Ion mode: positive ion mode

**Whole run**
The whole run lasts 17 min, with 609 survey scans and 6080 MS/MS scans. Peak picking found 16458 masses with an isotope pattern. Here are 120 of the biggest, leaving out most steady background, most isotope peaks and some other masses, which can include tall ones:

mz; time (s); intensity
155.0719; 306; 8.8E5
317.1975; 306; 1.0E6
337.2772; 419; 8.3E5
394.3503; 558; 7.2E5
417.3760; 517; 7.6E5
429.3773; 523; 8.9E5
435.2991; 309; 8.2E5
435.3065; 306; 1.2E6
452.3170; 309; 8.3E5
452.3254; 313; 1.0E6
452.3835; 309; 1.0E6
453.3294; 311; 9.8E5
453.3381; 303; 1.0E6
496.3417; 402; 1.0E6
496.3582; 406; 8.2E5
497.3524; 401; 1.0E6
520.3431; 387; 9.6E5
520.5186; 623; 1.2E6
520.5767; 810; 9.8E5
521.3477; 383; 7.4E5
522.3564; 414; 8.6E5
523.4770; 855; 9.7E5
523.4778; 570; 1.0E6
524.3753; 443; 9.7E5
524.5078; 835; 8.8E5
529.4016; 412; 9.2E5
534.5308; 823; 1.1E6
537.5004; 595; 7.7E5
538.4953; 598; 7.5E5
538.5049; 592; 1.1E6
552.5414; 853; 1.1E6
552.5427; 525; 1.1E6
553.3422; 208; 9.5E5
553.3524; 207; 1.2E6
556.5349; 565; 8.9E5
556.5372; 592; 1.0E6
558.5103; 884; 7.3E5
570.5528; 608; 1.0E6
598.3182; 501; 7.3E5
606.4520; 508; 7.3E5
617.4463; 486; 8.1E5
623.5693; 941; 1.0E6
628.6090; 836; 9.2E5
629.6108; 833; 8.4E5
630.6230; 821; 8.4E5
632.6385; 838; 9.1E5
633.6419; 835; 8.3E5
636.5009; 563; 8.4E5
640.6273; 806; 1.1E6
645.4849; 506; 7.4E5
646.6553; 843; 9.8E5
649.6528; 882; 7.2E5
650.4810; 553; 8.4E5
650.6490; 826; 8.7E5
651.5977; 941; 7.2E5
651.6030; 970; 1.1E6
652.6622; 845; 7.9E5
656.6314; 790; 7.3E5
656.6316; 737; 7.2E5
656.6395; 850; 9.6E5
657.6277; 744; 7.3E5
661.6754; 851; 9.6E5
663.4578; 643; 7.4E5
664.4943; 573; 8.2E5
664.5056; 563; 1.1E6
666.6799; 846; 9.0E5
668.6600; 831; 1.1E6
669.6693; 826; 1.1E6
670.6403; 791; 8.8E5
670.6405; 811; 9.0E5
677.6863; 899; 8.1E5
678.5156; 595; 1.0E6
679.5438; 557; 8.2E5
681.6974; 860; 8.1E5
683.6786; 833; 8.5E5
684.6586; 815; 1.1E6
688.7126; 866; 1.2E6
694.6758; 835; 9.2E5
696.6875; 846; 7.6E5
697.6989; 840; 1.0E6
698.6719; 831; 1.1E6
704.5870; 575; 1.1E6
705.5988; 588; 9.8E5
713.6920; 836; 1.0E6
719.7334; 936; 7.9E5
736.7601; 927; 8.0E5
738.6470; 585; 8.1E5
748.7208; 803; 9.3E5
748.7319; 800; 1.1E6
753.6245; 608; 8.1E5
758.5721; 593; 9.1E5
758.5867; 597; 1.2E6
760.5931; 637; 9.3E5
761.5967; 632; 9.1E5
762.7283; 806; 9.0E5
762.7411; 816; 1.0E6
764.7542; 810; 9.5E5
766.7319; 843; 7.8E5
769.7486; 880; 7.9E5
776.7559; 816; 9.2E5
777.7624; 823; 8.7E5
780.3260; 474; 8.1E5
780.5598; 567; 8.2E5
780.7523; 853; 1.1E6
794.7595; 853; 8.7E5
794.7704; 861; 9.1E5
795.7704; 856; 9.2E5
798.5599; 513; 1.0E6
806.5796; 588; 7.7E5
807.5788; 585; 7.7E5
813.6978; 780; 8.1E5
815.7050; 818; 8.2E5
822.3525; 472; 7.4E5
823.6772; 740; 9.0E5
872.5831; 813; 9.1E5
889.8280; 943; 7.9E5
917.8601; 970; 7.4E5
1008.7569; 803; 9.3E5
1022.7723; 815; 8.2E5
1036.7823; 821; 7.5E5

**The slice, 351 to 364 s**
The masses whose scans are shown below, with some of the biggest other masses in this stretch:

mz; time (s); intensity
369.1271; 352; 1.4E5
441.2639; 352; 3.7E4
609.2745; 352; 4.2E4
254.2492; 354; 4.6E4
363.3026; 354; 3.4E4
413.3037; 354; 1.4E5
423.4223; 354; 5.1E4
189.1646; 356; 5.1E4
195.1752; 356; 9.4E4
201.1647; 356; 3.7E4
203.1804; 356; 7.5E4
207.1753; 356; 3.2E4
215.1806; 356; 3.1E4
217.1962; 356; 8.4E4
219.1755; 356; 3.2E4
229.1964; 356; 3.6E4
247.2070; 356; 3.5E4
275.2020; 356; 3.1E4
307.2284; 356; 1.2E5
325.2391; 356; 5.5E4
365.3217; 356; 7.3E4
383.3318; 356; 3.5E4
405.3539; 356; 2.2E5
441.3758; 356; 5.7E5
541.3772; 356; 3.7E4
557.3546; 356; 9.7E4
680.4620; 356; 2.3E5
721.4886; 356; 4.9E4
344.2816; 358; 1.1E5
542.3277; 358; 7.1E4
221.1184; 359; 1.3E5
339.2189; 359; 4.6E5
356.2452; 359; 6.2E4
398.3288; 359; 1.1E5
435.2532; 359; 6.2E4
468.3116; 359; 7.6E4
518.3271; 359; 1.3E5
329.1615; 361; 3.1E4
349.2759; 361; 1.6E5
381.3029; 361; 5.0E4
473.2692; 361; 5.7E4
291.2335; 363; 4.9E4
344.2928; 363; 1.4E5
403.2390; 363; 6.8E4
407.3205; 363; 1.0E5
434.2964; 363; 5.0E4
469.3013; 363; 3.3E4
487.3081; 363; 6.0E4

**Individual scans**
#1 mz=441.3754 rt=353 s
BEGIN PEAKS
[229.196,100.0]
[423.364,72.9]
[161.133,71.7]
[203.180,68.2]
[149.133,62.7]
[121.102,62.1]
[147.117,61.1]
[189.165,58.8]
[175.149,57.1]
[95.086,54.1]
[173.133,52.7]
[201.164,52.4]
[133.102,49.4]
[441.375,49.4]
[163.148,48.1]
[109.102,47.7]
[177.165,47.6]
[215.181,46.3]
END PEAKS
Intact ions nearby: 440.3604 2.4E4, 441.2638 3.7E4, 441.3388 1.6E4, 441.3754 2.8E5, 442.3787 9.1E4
Ion formula C30H49O2+; adduct and structure open. Class: Prenol lipids.
Peak assignments: m/z 95.086 C7H11+; m/z 109.102 C8H13+; m/z 121.102 C9H13+; m/z 133.102 C10H13+; m/z 147.117 C11H15+; m/z 149.133 C11H17+; m/z 161.133 C12H17+; m/z 163.148 C12H19+; m/z 173.133 C13H17+; m/z 175.149 C13H19+; m/z 177.165 C13H21+; m/z 189.165 C14H21+; m/z 201.164 C15H21+; m/z 203.180 C15H23+; m/z 215.181 C16H23+; m/z 229.196 C17H25+; m/z 423.364 C30H47O+ (H2O lost); m/z 441.375 precursor

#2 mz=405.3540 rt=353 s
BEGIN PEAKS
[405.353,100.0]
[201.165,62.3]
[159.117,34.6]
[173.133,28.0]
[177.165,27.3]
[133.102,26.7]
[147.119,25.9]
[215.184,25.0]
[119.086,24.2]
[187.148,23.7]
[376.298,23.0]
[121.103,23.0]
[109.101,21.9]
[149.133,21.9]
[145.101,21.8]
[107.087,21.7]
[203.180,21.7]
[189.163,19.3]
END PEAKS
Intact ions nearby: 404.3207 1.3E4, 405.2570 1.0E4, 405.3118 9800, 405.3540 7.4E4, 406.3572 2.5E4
Ion formula C30H45+; adduct and structure open.
Ranked candidates for C30H48O2 [M+H-2H2O]+: Ganodermadiol, CC(=CCCC(C)C1CCC2(C)C3=CCC4C(C)(CCC(O)C4(C)C)C3=CCC12C)CO (0.14); none of these (0.86)
Peak assignments: m/z 107.087 C8H11+; m/z 109.101 C8H13+; m/z 119.086 C9H11+; m/z 121.103 C9H13+; m/z 133.102 C10H13+; m/z 145.101 C11H13+; m/z 149.133 C11H17+; m/z 159.117 C12H15+; m/z 173.133 C13H17+; m/z 177.165 C13H21+; m/z 187.148 C14H19+; m/z 201.165 C15H21+; m/z 203.180 C15H23+; m/z 405.353 precursor

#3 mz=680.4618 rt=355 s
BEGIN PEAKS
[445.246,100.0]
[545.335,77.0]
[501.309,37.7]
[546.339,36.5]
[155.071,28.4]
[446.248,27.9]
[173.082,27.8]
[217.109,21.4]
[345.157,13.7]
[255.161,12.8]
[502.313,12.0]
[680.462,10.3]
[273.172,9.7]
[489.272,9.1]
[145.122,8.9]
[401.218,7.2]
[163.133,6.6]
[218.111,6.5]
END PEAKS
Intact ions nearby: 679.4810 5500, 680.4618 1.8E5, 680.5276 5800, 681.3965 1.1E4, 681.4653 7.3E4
Low-mass fragments fit 163.133 C8H19O3+. No formula scored well. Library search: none.

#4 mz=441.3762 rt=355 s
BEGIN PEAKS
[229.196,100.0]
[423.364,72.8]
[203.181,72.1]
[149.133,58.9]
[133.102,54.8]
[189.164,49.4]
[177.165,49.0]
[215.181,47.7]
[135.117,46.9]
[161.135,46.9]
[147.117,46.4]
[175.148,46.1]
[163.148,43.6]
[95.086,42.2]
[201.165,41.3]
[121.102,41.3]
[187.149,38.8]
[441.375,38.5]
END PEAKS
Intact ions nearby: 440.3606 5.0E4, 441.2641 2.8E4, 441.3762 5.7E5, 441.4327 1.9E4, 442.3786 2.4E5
Putatively Soyaspongenol C (C30H48O2, [M+H]+): CC1(C)C=CC2(C)CCC3(C)C(=CCC4C5(C)CCC(O)C(C)(CO)C5CCC43C)C2C1. Belongs to Lipids and lipid-like molecules / Prenol lipids.
Peak assignments: m/z 95.086 C7H11+; m/z 121.102 C9H13+; m/z 133.102 C10H13+; m/z 135.117 C10H15+; m/z 147.117 C11H15+; m/z 149.133 C11H17+; m/z 163.148 C12H19+; m/z 175.148 C13H19+; m/z 177.165 C13H21+; m/z 187.149 C14H19+; m/z 189.164 C14H21+; m/z 201.165 C15H21+; m/z 203.181 C15H23+; m/z 215.181 C16H23+; m/z 229.196 C17H25+; m/z 423.364 C30H47O+ (H2O lost); m/z 441.375 precursor

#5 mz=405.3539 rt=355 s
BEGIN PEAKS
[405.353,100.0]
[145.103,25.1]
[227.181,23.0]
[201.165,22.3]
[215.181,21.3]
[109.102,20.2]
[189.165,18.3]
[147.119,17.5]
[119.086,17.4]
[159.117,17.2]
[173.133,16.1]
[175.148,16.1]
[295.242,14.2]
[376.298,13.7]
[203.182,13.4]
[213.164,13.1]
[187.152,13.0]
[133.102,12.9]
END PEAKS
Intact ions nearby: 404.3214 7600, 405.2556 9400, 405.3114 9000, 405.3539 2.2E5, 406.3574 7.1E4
Ion formula C30H45+; adduct and structure open. This scan alone may not settle the call.
Peak assignments: m/z 109.102 C8H13+; m/z 119.086 C9H11+; m/z 133.102 C10H13+; m/z 145.103 C11H13+; m/z 159.117 C12H15+; m/z 173.133 C13H17+; m/z 175.148 C13H19+; m/z 189.165 C14H21+; m/z 201.165 C15H21+; m/z 213.164 C16H21+; m/z 215.181 C16H23+; m/z 227.181 C17H23+; m/z 295.242 C22H31+; m/z 405.353 precursor

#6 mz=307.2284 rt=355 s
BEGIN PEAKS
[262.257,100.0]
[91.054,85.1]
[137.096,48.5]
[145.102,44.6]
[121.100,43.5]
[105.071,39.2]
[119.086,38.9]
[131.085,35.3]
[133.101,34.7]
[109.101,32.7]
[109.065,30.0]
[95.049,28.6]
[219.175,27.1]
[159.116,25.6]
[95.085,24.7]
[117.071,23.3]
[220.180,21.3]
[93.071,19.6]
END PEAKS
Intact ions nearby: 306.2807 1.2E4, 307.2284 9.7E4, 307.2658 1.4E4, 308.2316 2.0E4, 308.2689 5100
Ion formula C19H31O3+; adduct and structure open.

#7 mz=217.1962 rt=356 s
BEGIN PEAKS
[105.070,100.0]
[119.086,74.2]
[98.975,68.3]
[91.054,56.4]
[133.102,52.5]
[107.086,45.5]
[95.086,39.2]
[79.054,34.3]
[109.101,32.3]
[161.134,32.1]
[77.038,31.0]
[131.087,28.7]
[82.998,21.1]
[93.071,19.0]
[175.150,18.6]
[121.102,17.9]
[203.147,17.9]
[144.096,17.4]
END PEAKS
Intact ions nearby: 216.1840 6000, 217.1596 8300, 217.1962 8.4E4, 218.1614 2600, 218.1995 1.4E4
Ion formula C16H25+; adduct and structure open. Possibly formed in the source.
Peak assignments: m/z 77.038 C6H5+; m/z 79.054 C6H7+; m/z 91.054 C7H7+; m/z 93.071 C7H9+; m/z 95.086 C7H11+; m/z 105.070 C8H9+; m/z 107.086 C8H11+; m/z 109.101 C8H13+; m/z 119.086 C9H11+ (C7H14 lost); m/z 121.102 C9H13+ (C7H12 lost); m/z 133.102 C10H13+ (C6H12 lost); m/z 175.150 C13H19+ (C3H6 lost)

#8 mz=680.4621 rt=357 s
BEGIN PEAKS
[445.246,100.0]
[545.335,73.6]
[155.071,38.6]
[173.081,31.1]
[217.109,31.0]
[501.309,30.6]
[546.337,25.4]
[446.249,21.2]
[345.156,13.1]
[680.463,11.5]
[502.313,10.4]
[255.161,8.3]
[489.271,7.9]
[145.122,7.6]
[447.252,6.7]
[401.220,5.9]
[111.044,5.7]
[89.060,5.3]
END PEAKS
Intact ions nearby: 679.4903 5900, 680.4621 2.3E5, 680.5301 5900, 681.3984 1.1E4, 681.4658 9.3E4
Low-mass fragments fit 155.071 C8H11O3+, 89.060 C4H9O2+. No formula scored well. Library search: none.

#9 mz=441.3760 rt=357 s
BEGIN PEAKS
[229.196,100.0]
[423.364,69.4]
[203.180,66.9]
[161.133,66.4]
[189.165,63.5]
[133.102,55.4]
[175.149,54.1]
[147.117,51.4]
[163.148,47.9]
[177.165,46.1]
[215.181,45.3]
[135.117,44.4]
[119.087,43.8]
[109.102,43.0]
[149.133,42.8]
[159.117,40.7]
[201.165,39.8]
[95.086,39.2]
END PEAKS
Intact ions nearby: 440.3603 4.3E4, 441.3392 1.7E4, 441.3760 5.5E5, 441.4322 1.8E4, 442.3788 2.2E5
Ion formula C30H49O2+; adduct and structure open. Class: Prenol lipids.
Peak assignments: m/z 95.086 C7H11+; m/z 109.102 C8H13+; m/z 119.087 C9H11+; m/z 133.102 C10H13+; m/z 135.117 C10H15+; m/z 147.117 C11H15+; m/z 149.133 C11H17+; m/z 159.117 C12H15+; m/z 161.133 C12H17+; m/z 163.148 C12H19+; m/z 175.149 C13H19+; m/z 177.165 C13H21+; m/z 189.165 C14H21+; m/z 201.165 C15H21+; m/z 203.180 C15H23+; m/z 215.181 C16H23+; m/z 229.196 C17H25+; m/z 423.364 C30H47O+ (H2O lost)

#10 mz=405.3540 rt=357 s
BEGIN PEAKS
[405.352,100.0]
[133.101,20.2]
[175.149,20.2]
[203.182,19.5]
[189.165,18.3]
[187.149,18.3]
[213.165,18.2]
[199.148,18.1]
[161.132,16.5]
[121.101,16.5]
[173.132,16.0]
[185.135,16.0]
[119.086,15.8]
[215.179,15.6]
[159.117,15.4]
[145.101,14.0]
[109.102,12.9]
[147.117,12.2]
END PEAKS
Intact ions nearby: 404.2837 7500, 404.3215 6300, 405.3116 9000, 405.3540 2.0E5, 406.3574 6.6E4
Ion formula C30H45+; adduct and structure open.
Peak assignments: m/z 109.102 C8H13+; m/z 119.086 C9H11+; m/z 121.101 C9H13+; m/z 133.101 C10H13+; m/z 145.101 C11H13+; m/z 147.117 C11H15+; m/z 159.117 C12H15+; m/z 161.132 C12H17+; m/z 175.149 C13H19+; m/z 187.149 C14H19+; m/z 189.165 C14H21+; m/z 199.148 C15H19+; m/z 213.165 C16H21+; m/z 215.179 C16H23+; m/z 405.352 precursor

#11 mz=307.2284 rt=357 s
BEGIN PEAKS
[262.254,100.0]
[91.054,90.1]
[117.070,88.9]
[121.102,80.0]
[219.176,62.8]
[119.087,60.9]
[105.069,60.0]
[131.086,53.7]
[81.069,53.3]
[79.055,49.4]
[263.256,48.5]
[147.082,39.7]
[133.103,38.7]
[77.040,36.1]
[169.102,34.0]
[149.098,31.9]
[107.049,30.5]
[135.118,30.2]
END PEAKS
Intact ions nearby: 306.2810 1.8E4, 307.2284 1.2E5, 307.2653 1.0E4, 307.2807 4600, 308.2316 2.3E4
Ion formula C19H31O3+; adduct and structure open.
Ranked candidates for C19H30O3 [M+H]+: Oxandrolone, CC12COC(=O)CC1CCC1C2CCC2(C)C1CCC2(C)O (0.17); none of these (0.83)
Peak assignments: m/z 77.040 C6H5+; m/z 79.055 C6H7+; m/z 81.069 C6H9+; m/z 91.054 C7H7+; m/z 105.069 C8H9+; m/z 107.049 C7H7O+; m/z 117.070 C9H9+; m/z 119.087 C9H11+; m/z 121.102 C9H13+; m/z 131.086 C10H11+; m/z 135.118 C10H15+; m/z 147.082 C10H11O+; m/z 219.176 C15H23O+ (C4H8O2 lost)

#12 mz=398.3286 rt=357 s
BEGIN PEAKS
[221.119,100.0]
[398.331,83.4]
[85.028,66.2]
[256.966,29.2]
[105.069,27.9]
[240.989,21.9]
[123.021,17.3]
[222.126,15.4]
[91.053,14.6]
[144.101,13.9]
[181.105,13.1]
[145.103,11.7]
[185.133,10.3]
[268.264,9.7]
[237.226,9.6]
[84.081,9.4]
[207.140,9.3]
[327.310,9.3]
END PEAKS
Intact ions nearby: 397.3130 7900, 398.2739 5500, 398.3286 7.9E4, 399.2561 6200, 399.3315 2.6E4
Ion formula probably C23H44NO4+. This spectrum alone may not be enough to confirm it.

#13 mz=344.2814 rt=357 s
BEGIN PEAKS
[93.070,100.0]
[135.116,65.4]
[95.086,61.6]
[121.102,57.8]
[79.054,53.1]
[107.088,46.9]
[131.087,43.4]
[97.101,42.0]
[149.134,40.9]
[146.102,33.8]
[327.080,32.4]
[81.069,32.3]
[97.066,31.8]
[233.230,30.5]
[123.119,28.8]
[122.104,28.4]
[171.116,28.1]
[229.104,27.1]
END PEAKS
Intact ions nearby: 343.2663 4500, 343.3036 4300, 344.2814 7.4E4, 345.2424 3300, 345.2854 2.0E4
Ion formula probably C19H38NO4+.
Peak assignments: m/z 79.054 C6H7+; m/z 81.069 C6H9+; m/z 93.070 C7H9+; m/z 95.086 C7H11+; m/z 97.066 C6H9O+; m/z 97.101 C7H13+; m/z 121.102 C9H13+; m/z 131.087 C10H11+; m/z 149.134 C11H17+

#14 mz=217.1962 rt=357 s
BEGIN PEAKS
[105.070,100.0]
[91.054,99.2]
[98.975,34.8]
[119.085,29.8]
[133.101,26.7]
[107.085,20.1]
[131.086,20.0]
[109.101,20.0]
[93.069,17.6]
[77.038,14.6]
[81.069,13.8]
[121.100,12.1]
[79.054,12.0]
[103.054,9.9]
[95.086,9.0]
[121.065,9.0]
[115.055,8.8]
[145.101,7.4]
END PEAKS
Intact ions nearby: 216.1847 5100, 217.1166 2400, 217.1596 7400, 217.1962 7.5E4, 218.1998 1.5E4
Ion formula probably C16H25+. Possibly formed in the source.
Peak assignments: m/z 77.038 C6H5+; m/z 79.054 C6H7+; m/z 81.069 C6H9+; m/z 91.054 C7H7+; m/z 93.069 C7H9+; m/z 95.086 C7H11+; m/z 103.054 C8H7+; m/z 105.070 C8H9+; m/z 109.101 C8H13+; m/z 119.085 C9H11+ (C7H14 lost); m/z 131.086 C10H11+ (C6H14 lost); m/z 133.101 C10H13+ (C6H12 lost); m/z 145.101 C11H13+ (C5H12 lost)

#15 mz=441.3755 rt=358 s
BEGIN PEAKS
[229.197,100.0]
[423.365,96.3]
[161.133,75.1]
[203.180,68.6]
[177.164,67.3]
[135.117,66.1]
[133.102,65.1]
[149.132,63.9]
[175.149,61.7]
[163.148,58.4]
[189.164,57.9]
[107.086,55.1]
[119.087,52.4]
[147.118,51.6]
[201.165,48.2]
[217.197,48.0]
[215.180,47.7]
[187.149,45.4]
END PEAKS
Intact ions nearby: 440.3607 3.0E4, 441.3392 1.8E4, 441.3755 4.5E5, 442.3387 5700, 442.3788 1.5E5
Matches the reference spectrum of Soyaspongenol C. Formula C30H48O2, ion [M+H]+, structure CC1(C)C=CC2(C)CCC3(C)C(=CCC4C5(C)CCC(O)C(C)(CO)C5CCC43C)C2C1. (Lipids and lipid-like molecules / Prenol lipids).
Peak assignments: m/z 107.086 C8H11+; m/z 119.087 C9H11+; m/z 133.102 C10H13+; m/z 135.117 C10H15+; m/z 147.118 C11H15+; m/z 149.132 C11H17+; m/z 161.133 C12H17+; m/z 163.148 C12H19+; m/z 175.149 C13H19+; m/z 177.164 C13H21+; m/z 187.149 C14H19+; m/z 189.164 C14H21+; m/z 201.165 C15H21+; m/z 203.180 C15H23+; m/z 215.180 C16H23+; m/z 217.197 C16H25+; m/z 229.197 C17H25+; m/z 423.365 C30H47O+ (H2O lost)

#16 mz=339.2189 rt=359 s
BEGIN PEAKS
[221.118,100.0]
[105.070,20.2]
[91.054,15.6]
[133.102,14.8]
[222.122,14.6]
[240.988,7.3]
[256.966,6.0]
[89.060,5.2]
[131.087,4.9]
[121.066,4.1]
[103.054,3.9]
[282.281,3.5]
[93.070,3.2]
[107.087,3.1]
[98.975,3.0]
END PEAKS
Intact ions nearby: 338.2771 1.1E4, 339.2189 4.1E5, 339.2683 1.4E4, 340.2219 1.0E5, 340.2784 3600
Ion formula probably C19H31O5+.
Peak assignments: m/z 91.054 C7H7+; m/z 105.070 C8H9+; m/z 121.066 C8H9O+; m/z 131.087 C10H11+; m/z 133.102 C10H13+; m/z 221.118 C13H17O3+

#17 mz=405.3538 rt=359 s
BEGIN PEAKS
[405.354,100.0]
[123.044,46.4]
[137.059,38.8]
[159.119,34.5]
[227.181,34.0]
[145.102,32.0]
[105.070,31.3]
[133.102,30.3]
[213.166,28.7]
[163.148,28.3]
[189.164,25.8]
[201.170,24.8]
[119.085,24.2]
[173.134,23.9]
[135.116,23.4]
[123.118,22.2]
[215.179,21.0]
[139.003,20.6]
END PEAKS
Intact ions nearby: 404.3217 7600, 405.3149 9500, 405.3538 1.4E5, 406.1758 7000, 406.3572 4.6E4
Ion formula probably C30H45+.

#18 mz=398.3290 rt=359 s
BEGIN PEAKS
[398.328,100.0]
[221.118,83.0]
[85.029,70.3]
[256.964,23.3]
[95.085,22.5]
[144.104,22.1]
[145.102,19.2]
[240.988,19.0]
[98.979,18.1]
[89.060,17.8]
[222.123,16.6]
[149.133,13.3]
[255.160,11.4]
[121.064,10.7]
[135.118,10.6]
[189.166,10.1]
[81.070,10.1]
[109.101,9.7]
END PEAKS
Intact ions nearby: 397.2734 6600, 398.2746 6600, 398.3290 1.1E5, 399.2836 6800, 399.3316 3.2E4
Ion formula probably C23H44NO4+. This spectrum alone may not be enough to confirm it.

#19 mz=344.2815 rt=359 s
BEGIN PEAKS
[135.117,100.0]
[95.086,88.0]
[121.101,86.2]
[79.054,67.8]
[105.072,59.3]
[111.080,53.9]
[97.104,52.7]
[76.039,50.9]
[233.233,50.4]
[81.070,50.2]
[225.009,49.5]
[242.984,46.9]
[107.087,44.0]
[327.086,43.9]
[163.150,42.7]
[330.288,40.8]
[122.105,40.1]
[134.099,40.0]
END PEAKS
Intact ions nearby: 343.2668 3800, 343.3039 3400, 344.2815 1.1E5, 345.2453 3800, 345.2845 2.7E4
Ion formula C19H38NO4+; adduct and structure open.

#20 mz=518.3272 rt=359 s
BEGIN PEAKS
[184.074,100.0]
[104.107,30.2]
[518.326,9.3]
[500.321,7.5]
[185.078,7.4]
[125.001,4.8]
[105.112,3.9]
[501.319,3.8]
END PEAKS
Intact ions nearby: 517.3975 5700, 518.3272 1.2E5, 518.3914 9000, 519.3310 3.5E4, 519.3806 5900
Level 3: LPC 18:3 | C26H48NO7P | [M+H]+.
Peak assignments: m/z 104.107 C5H14NO+; m/z 125.001 C2H6O4P+; m/z 184.074 C5H15NO4P+; m/z 518.326 precursor

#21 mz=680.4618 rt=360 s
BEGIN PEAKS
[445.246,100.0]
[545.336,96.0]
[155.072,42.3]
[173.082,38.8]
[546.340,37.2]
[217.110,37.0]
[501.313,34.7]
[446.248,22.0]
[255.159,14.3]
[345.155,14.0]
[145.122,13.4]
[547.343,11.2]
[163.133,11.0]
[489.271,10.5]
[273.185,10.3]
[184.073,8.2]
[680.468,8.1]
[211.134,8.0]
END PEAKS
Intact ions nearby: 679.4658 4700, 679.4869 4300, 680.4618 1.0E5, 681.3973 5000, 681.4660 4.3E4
Low-mass fragments fit 163.133 C8H19O3+. No formula scored well. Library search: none.

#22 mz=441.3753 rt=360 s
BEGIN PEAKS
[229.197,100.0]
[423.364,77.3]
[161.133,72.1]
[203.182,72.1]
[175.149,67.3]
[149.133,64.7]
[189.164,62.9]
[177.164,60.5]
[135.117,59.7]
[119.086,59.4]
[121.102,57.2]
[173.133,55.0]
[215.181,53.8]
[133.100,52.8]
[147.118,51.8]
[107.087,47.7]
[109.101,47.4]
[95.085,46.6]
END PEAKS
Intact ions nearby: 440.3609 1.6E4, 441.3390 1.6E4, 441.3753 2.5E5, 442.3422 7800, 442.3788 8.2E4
[M+H]+, C30H48O2, CC1(C)C=CC2(C)CCC3(C)C(=CCC4C5(C)CCC(O)C(C)(CO)C5CCC43C)C2C1, Soyaspongenol C [level 2] A positional isomer or stereoisomer could give the same spectrum. Class: Lipids and lipid-like molecules / Prenol lipids.
Peak assignments: m/z 95.085 C7H11+; m/z 109.101 C8H13+; m/z 119.086 C9H11+; m/z 121.102 C9H13+; m/z 135.117 C10H15+; m/z 147.118 C11H15+; m/z 149.133 C11H17+; m/z 161.133 C12H17+; m/z 173.133 C13H17+; m/z 175.149 C13H19+; m/z 177.164 C13H21+; m/z 189.164 C14H21+; m/z 215.181 C16H23+; m/z 229.197 C17H25+; m/z 423.364 C30H47O+ (H2O lost)

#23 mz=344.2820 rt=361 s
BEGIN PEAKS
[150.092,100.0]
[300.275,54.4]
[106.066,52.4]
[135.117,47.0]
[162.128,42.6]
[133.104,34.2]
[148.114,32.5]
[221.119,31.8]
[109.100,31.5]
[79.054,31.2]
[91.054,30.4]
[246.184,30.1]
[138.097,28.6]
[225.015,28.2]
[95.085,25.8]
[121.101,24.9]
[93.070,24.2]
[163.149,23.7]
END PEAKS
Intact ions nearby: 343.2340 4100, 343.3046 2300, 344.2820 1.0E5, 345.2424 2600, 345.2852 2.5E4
Ion formula C19H38NO4+; adduct and structure open. This scan alone may not settle the call.
Peak assignments: m/z 79.054 C6H7+; m/z 91.054 C7H7+; m/z 93.070 C7H9+; m/z 95.085 C7H11+; m/z 106.066 C7H8N+; m/z 121.101 C9H13+; m/z 135.117 C10H15+; m/z 150.092 C9H12NO+; m/z 162.128 C11H16N+; m/z 163.149 C12H19+

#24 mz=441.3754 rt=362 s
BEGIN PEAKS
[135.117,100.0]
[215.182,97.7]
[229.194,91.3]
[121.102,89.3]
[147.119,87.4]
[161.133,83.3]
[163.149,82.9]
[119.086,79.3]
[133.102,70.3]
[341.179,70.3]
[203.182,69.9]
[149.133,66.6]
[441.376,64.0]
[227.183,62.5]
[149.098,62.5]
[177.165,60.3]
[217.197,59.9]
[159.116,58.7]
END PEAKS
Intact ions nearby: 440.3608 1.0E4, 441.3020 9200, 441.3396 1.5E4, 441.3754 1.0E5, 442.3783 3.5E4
Ion formula C30H49O2+; adduct and structure open. Class: Prenol lipids.
Peak assignments: m/z 119.086 C9H11+; m/z 121.102 C9H13+; m/z 133.102 C10H13+; m/z 135.117 C10H15+; m/z 149.098 C10H13O+; m/z 149.133 C11H17+; m/z 161.133 C12H17+; m/z 163.149 C12H19+; m/z 177.165 C13H21+; m/z 441.376 precursor

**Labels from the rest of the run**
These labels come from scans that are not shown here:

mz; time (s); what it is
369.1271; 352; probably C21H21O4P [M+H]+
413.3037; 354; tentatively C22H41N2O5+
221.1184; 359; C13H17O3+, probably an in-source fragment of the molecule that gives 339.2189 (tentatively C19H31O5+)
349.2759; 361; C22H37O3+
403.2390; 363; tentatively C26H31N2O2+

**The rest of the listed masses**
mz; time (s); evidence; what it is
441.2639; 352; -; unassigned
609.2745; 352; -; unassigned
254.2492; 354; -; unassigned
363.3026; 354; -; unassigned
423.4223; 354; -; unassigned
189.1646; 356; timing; probably an in-source fragment of the molecule that gives 441.3758 (putatively Soyaspongenol C)
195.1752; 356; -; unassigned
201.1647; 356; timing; probably an in-source fragment of the molecule that gives 441.3758 (putatively Soyaspongenol C)
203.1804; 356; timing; probably an in-source fragment of the molecule that gives 441.3758 (putatively Soyaspongenol C)
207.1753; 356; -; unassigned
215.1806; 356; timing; probably an in-source fragment of the molecule that gives 441.3758 (putatively Soyaspongenol C)
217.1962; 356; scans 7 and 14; C16H25+
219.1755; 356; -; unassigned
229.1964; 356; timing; probably an in-source fragment of the molecule that gives 441.3758 (putatively Soyaspongenol C)
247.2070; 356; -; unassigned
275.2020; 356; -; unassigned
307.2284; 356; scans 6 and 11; probably C19H31O3+
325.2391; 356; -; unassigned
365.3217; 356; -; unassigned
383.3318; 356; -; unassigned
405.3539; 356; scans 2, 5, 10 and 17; C30H45+
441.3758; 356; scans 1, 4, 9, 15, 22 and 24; putatively Soyaspongenol C, C30H48O2 [M+H]+
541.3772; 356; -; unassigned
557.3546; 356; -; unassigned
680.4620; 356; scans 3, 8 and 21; unassigned
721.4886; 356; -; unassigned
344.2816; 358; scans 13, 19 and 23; tentatively C19H38NO4+
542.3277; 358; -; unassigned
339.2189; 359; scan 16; tentatively C19H31O5+
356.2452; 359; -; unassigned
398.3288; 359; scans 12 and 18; tentatively C23H44NO4+
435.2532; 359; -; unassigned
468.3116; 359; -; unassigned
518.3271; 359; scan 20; LPC 18:3, C26H48NO7P [M+H]+
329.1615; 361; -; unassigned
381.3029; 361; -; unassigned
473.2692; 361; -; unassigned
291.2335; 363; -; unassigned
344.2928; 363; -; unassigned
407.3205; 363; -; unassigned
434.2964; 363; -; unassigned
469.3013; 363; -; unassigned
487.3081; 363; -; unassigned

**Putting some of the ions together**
- At 356 s, 6 masses probably come from one molecule, putatively Soyaspongenol C (C30H48O2): 441.3758 [M+H]+, 189.1646 fragment, 201.1647 fragment, 203.1804 fragment, 215.1806 fragment and 229.1964 fragment.